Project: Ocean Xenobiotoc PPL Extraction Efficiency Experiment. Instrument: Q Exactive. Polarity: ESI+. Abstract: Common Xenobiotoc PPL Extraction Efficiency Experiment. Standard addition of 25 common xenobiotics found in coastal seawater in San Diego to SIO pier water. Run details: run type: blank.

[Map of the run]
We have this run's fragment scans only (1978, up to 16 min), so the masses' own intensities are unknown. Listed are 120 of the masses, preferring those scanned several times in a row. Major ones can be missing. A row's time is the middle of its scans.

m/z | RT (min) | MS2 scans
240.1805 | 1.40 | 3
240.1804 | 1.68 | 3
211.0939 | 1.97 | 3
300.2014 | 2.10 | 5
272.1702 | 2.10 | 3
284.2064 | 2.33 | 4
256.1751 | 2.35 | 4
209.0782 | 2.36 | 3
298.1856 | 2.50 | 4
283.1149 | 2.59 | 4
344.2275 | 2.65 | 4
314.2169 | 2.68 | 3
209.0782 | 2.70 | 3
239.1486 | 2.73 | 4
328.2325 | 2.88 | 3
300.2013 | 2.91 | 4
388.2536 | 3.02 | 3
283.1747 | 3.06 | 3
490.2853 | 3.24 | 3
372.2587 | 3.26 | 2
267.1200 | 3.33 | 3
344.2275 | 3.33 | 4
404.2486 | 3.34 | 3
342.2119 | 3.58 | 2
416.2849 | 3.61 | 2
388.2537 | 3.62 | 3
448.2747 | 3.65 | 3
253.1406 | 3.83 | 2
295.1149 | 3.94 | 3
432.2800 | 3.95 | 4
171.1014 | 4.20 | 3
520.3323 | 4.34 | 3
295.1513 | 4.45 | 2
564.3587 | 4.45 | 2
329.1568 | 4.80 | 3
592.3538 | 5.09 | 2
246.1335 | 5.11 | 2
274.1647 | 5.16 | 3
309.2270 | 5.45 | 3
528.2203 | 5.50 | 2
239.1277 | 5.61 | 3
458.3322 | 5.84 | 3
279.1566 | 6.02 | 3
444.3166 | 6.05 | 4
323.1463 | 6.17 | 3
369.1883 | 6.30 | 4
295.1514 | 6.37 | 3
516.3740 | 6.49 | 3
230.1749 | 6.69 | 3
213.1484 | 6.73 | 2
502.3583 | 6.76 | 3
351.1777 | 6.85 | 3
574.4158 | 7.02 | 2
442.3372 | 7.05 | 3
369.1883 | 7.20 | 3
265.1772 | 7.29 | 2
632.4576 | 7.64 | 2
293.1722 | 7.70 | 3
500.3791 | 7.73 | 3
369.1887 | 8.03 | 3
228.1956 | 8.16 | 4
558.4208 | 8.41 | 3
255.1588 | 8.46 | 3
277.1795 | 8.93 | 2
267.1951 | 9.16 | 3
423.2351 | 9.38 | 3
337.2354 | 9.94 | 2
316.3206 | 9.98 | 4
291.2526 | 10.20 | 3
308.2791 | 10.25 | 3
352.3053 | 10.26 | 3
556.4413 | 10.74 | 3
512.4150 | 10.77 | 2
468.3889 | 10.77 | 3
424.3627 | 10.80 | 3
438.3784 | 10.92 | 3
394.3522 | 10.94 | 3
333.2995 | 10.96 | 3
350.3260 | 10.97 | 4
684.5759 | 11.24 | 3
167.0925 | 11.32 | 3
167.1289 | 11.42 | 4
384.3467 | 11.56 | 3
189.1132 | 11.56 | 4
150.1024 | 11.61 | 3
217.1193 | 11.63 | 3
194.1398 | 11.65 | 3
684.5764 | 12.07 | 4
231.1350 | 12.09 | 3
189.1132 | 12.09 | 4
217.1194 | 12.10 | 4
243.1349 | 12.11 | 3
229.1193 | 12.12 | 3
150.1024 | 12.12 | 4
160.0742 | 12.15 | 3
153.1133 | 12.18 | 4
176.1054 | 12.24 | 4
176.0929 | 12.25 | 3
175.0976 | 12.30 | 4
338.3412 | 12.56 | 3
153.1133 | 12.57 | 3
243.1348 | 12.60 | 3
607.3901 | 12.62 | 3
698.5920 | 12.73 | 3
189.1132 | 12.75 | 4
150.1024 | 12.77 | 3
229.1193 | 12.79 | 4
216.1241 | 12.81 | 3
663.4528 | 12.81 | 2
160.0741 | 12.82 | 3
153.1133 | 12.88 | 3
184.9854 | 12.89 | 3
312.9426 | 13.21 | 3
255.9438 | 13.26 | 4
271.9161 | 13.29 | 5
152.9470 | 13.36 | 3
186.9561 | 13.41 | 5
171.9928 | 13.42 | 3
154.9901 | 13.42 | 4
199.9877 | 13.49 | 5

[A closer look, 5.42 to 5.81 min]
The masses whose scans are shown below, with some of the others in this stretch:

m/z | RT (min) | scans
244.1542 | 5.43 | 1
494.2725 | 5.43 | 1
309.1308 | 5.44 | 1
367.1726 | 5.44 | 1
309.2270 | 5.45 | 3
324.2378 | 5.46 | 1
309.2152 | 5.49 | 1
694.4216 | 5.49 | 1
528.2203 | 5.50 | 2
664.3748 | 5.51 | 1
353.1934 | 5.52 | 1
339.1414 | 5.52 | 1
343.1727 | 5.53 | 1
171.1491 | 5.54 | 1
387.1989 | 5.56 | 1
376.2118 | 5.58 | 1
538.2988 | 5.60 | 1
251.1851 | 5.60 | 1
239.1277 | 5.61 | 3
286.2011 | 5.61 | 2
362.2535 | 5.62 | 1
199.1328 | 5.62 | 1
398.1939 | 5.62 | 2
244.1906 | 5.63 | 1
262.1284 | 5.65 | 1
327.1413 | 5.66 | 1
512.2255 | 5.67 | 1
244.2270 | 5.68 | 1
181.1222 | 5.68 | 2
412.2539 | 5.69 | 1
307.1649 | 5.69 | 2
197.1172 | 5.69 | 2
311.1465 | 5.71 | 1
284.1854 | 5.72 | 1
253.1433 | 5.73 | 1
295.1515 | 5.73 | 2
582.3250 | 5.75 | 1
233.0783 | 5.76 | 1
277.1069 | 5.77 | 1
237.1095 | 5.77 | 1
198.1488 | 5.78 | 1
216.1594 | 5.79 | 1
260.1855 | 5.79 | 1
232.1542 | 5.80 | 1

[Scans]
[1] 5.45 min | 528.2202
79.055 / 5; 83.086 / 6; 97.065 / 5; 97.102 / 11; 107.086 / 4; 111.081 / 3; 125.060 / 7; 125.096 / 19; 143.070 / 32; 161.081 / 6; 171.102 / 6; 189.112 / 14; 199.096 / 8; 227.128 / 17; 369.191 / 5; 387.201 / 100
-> Tentative formulas, best first: C21H39NO12P+, score 0.50; C26H35NNaO9+, score 0.10. If C21H39NO12P+: peaks explained: 387.201 C19H31O8+, 227.128 C12H19O4+, 189.112 C9H17O4+, 143.070 C7H11O3+, 125.096 C8H13O+, 97.102 C7H13+. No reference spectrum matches.

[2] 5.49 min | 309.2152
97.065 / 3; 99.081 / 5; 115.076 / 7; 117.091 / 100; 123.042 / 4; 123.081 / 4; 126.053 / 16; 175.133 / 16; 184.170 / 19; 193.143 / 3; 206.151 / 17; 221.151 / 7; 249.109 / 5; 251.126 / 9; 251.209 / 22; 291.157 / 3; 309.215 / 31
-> Tentatively carboxymethyl-dimethyl-[3-(octanoylamino)propyl]azanium, CCCCCCCC(=O)NCCC[N+](C)(C)CC(=O)[O-] (C15H30N2O3, [M+Na]+). (p = 0.60).
Chance of each structure for C15H30N2O3 [M+Na]+: carboxymethyl-dimethyl-[3-(octanoylamino)propyl]azanium, CCCCCCCC(=O)NCCC[N+](C)(C)CC(=O)[O-], p=0.60 | other, p=0.40

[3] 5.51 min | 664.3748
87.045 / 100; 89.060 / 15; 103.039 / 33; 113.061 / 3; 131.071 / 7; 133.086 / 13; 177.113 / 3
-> Tentative formulas, best first: C28H58NO16+, score 0.60. Top candidate: [M+NH4]+ of C28H54O16. If C28H58NO16+: assigned ions: 103.039 C4H7O3+, 89.060 C4H9O2+, 87.045 C4H7O2+. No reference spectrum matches.

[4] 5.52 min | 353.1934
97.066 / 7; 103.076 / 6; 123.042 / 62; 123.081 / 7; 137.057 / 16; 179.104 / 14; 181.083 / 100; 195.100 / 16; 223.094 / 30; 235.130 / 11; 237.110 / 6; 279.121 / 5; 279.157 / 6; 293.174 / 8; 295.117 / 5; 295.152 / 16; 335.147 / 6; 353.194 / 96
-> Fragment formulas: 295.152 C14H24NaO5+, 223.094 C10H16NaO4+, 181.083 C8H14NaO3+, 123.042 C5H8NaO2+. Likely formula C17H30O6 ([M+Na]+, ion C17H30NaO6+). (p = 0.86)

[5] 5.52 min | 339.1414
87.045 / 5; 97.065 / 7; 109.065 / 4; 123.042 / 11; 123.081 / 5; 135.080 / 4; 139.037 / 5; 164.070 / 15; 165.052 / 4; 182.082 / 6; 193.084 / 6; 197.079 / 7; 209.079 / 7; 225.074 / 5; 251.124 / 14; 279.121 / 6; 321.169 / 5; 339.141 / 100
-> Neutral losses: C2H4O2 to 279.121, C6H10O4 to 193.084. Ion formula probably C15H24NaO7+. (p = 0.65)

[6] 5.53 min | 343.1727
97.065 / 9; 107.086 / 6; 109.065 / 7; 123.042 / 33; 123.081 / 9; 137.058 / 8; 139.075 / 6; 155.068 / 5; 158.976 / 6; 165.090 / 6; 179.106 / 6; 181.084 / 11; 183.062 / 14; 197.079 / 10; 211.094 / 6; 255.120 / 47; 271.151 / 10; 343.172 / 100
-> Ion formula probably C15H28NaO7+. (p = 0.59)

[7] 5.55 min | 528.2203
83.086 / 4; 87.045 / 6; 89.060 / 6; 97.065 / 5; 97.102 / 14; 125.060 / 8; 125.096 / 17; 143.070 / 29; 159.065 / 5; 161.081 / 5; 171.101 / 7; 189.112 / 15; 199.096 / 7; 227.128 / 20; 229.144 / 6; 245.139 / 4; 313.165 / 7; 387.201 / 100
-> Small ions: 143.070 C7H11O3+, 125.096 C8H13O+, 125.060 C7H9O2+, 97.102 C7H13+, 89.060 C4H9O2+. No formula scored well. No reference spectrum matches.

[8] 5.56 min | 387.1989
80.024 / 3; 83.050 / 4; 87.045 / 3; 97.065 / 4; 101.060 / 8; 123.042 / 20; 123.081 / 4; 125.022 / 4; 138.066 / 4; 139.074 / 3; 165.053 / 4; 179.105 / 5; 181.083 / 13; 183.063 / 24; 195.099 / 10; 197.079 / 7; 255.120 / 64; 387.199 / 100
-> Likely formula C17H32O8 ([M+Na]+, ion C17H32NaO8+). (p = 0.78)

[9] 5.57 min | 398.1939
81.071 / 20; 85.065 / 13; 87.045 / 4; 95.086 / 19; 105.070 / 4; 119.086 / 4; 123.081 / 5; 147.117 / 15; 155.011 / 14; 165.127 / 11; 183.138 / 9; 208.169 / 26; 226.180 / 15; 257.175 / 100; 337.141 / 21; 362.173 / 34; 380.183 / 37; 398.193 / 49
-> Ion formula probably C21H29NNaO5+. This ion alone may not settle the call. (p = 0.73)

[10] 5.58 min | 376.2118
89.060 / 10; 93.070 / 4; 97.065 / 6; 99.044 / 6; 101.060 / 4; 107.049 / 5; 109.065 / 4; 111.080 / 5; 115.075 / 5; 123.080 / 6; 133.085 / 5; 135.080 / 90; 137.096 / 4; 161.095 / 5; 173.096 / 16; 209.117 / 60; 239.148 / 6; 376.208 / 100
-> Small ions: 135.080 C9H11O+, 97.065 C6H9O+, 89.060 C4H9O2+. No formula scored well. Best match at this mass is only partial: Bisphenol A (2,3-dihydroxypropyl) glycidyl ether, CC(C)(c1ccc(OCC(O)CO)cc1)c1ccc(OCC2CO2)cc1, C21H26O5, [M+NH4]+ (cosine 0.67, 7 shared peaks). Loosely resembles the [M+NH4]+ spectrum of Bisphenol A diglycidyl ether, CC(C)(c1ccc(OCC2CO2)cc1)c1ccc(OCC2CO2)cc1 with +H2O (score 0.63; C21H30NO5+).

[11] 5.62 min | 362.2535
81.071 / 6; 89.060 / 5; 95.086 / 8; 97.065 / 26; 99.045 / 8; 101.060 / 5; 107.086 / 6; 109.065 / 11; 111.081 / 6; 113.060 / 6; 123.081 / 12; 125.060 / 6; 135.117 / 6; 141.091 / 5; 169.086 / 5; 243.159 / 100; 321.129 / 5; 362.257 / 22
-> Ion formula probably C18H36NO6+. (p = 0.60)

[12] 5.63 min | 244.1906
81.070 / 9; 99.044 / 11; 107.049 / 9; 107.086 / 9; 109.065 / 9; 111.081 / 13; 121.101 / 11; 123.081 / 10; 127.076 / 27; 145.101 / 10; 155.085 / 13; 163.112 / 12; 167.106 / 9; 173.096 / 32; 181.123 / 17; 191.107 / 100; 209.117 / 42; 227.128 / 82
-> Ion formula probably C13H26NO3+. This spectrum alone may not be enough to confirm it. Some main peaks are unassigned, so the spectrum may be mixed.

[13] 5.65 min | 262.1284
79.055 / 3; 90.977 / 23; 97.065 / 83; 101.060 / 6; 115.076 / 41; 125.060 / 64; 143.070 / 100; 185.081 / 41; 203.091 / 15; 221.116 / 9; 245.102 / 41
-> Composition C11H20NO6+; not identified further. (p = 1.00)

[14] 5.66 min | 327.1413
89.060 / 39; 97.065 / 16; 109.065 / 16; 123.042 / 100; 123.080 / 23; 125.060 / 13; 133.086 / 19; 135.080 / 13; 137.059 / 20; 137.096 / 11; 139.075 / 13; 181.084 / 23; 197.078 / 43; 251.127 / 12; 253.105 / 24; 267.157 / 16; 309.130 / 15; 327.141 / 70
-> Neutral losses: C6H10O4 to 181.084. Small ions: 135.080 C9H11O+, 125.060 C7H9O2+, 109.065 C7H9O+, 97.065 C6H9O+, 89.060 C4H9O2+. Commonly read as 89.060 (polyethylene glycol unit), though other structures fit. Tentative formulas, best first: C14H24NaO7+, score 0.34. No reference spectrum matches.

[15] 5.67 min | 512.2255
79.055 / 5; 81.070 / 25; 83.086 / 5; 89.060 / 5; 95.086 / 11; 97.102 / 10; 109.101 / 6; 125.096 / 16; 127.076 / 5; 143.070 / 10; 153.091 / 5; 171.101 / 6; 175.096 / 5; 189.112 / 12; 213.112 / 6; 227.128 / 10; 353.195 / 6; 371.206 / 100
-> Small ions: 143.070 C7H11O3+, 125.096 C8H13O+, 97.102 C7H13+, 95.086 C7H11+, 81.070 C6H9+. No formula scored well. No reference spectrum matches.

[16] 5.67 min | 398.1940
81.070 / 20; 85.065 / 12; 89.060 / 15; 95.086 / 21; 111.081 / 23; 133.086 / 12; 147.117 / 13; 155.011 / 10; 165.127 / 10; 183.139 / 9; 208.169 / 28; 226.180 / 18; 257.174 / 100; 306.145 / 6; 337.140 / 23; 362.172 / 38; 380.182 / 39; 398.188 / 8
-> Small ions: 147.117 C11H15+, 111.081 C7H11O+, 95.086 C7H11+, 89.060 C4H9O2+, 81.070 C6H9+. No formula scored well. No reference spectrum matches.

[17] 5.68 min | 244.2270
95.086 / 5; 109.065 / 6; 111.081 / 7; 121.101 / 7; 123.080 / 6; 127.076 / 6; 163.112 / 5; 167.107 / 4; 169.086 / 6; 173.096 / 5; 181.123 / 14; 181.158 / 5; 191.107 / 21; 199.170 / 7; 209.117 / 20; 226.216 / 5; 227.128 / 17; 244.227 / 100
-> Neutral losses: H2O to 226.216, C2H7N to 199.170. Ion formula probably C14H30NO2+.

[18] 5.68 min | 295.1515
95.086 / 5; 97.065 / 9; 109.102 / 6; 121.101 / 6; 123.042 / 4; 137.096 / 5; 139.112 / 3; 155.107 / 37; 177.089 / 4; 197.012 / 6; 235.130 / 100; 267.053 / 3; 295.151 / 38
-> Neutral losses: C2H4O2 to 235.130. Ion formula probably C14H24NaO5+. (p = 0.64)

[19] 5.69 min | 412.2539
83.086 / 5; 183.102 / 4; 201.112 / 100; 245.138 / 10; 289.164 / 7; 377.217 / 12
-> Likely formula C18H34O9 ([M+NH4]+, ion C18H38NO9+). (p = 0.93).
Chance of each structure for C18H34O9 [M+NH4]+: O=C(O)CCCCCCC(=O)OCCOCCOCCOCCOCCO (in silico), p=0.20 | other, p=0.80

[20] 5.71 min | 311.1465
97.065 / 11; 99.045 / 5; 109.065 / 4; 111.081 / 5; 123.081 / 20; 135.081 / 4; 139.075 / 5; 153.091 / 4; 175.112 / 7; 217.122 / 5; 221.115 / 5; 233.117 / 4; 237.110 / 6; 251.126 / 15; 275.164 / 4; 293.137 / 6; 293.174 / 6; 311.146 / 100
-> Neutral losses: H2O to 293.137, C2H4O2 to 251.126. Ion formula probably C14H24NaO6+. (p = 0.87)

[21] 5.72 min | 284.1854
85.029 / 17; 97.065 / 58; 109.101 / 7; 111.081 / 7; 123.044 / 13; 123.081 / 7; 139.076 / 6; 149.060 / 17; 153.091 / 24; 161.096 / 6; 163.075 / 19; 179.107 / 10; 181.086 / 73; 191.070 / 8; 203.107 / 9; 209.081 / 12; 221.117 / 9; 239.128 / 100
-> Composition C15H26NO4+; not identified further. (p = 1.00)

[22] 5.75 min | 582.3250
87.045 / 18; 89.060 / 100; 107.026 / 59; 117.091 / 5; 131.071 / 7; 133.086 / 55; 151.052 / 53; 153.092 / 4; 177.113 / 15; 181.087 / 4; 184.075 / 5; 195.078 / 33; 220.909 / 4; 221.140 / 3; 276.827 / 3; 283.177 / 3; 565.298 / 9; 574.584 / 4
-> Likely formula C24H49ClO12 ([M+NH4]+, ion C24H53ClNO12+). (p = 0.95). Likely class: Organooxygen compounds.
Chance of each structure for C24H49ClO12 [M+NH4]+: OCCOCCOCCOCCOCCOCCOCCOCCOCCOCCOCCOCCCl, p=0.47 | other, p=0.53

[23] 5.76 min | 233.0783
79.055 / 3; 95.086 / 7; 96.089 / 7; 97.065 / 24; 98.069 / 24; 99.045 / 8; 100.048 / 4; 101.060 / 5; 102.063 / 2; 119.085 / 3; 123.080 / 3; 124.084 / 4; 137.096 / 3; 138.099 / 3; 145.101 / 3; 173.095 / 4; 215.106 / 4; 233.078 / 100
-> Likely formula C11H14O4 ([M+Na]+, ion C11H14NaO4+). A better scan would help confirm this. (p = 0.70)

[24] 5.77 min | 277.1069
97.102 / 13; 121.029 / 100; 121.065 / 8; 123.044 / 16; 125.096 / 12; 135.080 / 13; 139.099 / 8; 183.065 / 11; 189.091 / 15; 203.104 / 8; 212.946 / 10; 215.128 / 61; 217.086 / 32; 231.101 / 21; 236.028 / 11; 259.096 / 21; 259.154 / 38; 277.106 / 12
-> Neutral losses: H2O to 259.096, CH2O2 to 231.101, C2H4O2 to 217.086. Likely formula C15H16O5 ([M+H]+, ion C15H17O5+). (p = 0.72)

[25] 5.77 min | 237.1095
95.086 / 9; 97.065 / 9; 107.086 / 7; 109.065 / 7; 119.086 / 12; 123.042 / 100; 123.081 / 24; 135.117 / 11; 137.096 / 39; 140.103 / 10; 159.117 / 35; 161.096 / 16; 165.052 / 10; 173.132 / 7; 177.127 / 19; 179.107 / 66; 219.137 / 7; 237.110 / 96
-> Likely formula C11H18O4 ([M+Na]+, ion C11H18NaO4+). (p = 0.78)

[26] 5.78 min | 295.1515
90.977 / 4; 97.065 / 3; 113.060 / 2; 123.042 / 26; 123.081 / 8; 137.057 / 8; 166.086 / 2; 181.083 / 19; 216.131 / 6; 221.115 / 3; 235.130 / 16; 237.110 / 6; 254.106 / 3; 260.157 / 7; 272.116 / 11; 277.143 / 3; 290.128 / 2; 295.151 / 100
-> Neutral losses: H2O to 277.143, C2H4O2 to 235.130. Ion formula probably C14H24NaO5+. (p = 0.76)

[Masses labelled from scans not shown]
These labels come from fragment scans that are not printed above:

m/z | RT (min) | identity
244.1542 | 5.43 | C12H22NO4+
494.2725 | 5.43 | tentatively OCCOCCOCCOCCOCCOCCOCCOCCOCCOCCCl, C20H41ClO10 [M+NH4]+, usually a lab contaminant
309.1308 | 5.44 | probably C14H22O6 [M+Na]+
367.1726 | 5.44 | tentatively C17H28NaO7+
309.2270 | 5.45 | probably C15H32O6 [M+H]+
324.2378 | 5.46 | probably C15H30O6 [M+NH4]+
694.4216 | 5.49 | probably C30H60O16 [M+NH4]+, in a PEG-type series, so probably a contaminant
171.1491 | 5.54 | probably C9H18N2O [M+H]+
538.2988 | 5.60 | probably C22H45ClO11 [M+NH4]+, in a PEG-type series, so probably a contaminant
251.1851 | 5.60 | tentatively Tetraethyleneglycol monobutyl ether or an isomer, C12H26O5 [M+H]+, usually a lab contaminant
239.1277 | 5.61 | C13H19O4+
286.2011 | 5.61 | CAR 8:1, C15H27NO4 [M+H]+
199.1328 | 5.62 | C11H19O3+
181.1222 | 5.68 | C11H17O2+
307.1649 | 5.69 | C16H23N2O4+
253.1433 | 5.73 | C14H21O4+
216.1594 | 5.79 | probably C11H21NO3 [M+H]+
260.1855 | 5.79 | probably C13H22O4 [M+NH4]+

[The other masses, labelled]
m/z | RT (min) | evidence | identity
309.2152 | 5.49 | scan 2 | tentatively carboxymethyl-dimethyl-[3-(octanoylamino)propyl]azanium, C15H30N2O3 [M+Na]+, usually a lab contaminant
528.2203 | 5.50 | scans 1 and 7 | no label
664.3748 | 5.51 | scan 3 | no label
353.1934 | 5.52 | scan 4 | probably C17H30O6 [M+Na]+
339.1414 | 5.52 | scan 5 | tentatively C15H24NaO7+
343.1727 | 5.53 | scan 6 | tentatively C15H28NaO7+
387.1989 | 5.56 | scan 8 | probably C17H32O8 [M+Na]+
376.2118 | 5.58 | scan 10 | no label
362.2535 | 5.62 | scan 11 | tentatively C18H36NO6+
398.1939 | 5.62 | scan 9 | tentatively C21H29NNaO5+
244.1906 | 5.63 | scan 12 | tentatively C13H26NO3+ (the spectrum may be mixed)
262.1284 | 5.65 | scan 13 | C11H20NO6+
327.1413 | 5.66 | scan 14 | no label
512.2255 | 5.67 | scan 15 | no label
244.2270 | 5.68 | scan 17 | tentatively C14H30NO2+
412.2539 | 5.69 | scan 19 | probably C18H34O9 [M+NH4]+, in a PEG-type series, so probably a contaminant
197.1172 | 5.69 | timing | probably [M+H-H2O]+ of the molecule that gives 237.1095 (C11H18O4)
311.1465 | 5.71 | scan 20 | tentatively C14H24NaO6+
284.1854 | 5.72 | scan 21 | C15H26NO4+
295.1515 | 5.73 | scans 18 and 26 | tentatively C14H24NaO5+
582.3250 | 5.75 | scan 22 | probably C24H49ClO12 [M+NH4]+, in a PEG-type series, so probably a contaminant
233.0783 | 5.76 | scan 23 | probably C11H14O4 [M+Na]+
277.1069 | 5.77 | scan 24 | probably C15H16O5 [M+H]+
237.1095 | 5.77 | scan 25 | probably C11H18O4 [M+Na]+
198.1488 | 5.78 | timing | probably [M+H-H2O]+ of the molecule that gives 216.1594 (C11H21NO3)
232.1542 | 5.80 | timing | probably [M+NH4]+ of the molecule that gives 237.1095 (C11H18O4)

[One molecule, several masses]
- At 5.77 min, 3 masses probably come from one molecule, C11H18O4: 237.1095 [M+Na]+, 232.1542 [M+NH4]+ and 197.1172 [M+H-H2O]+.
- At 5.79 min, 2 masses probably come from one molecule, C11H21NO3: 216.1594 [M+H]+ and 198.1488 [M+H-H2O]+.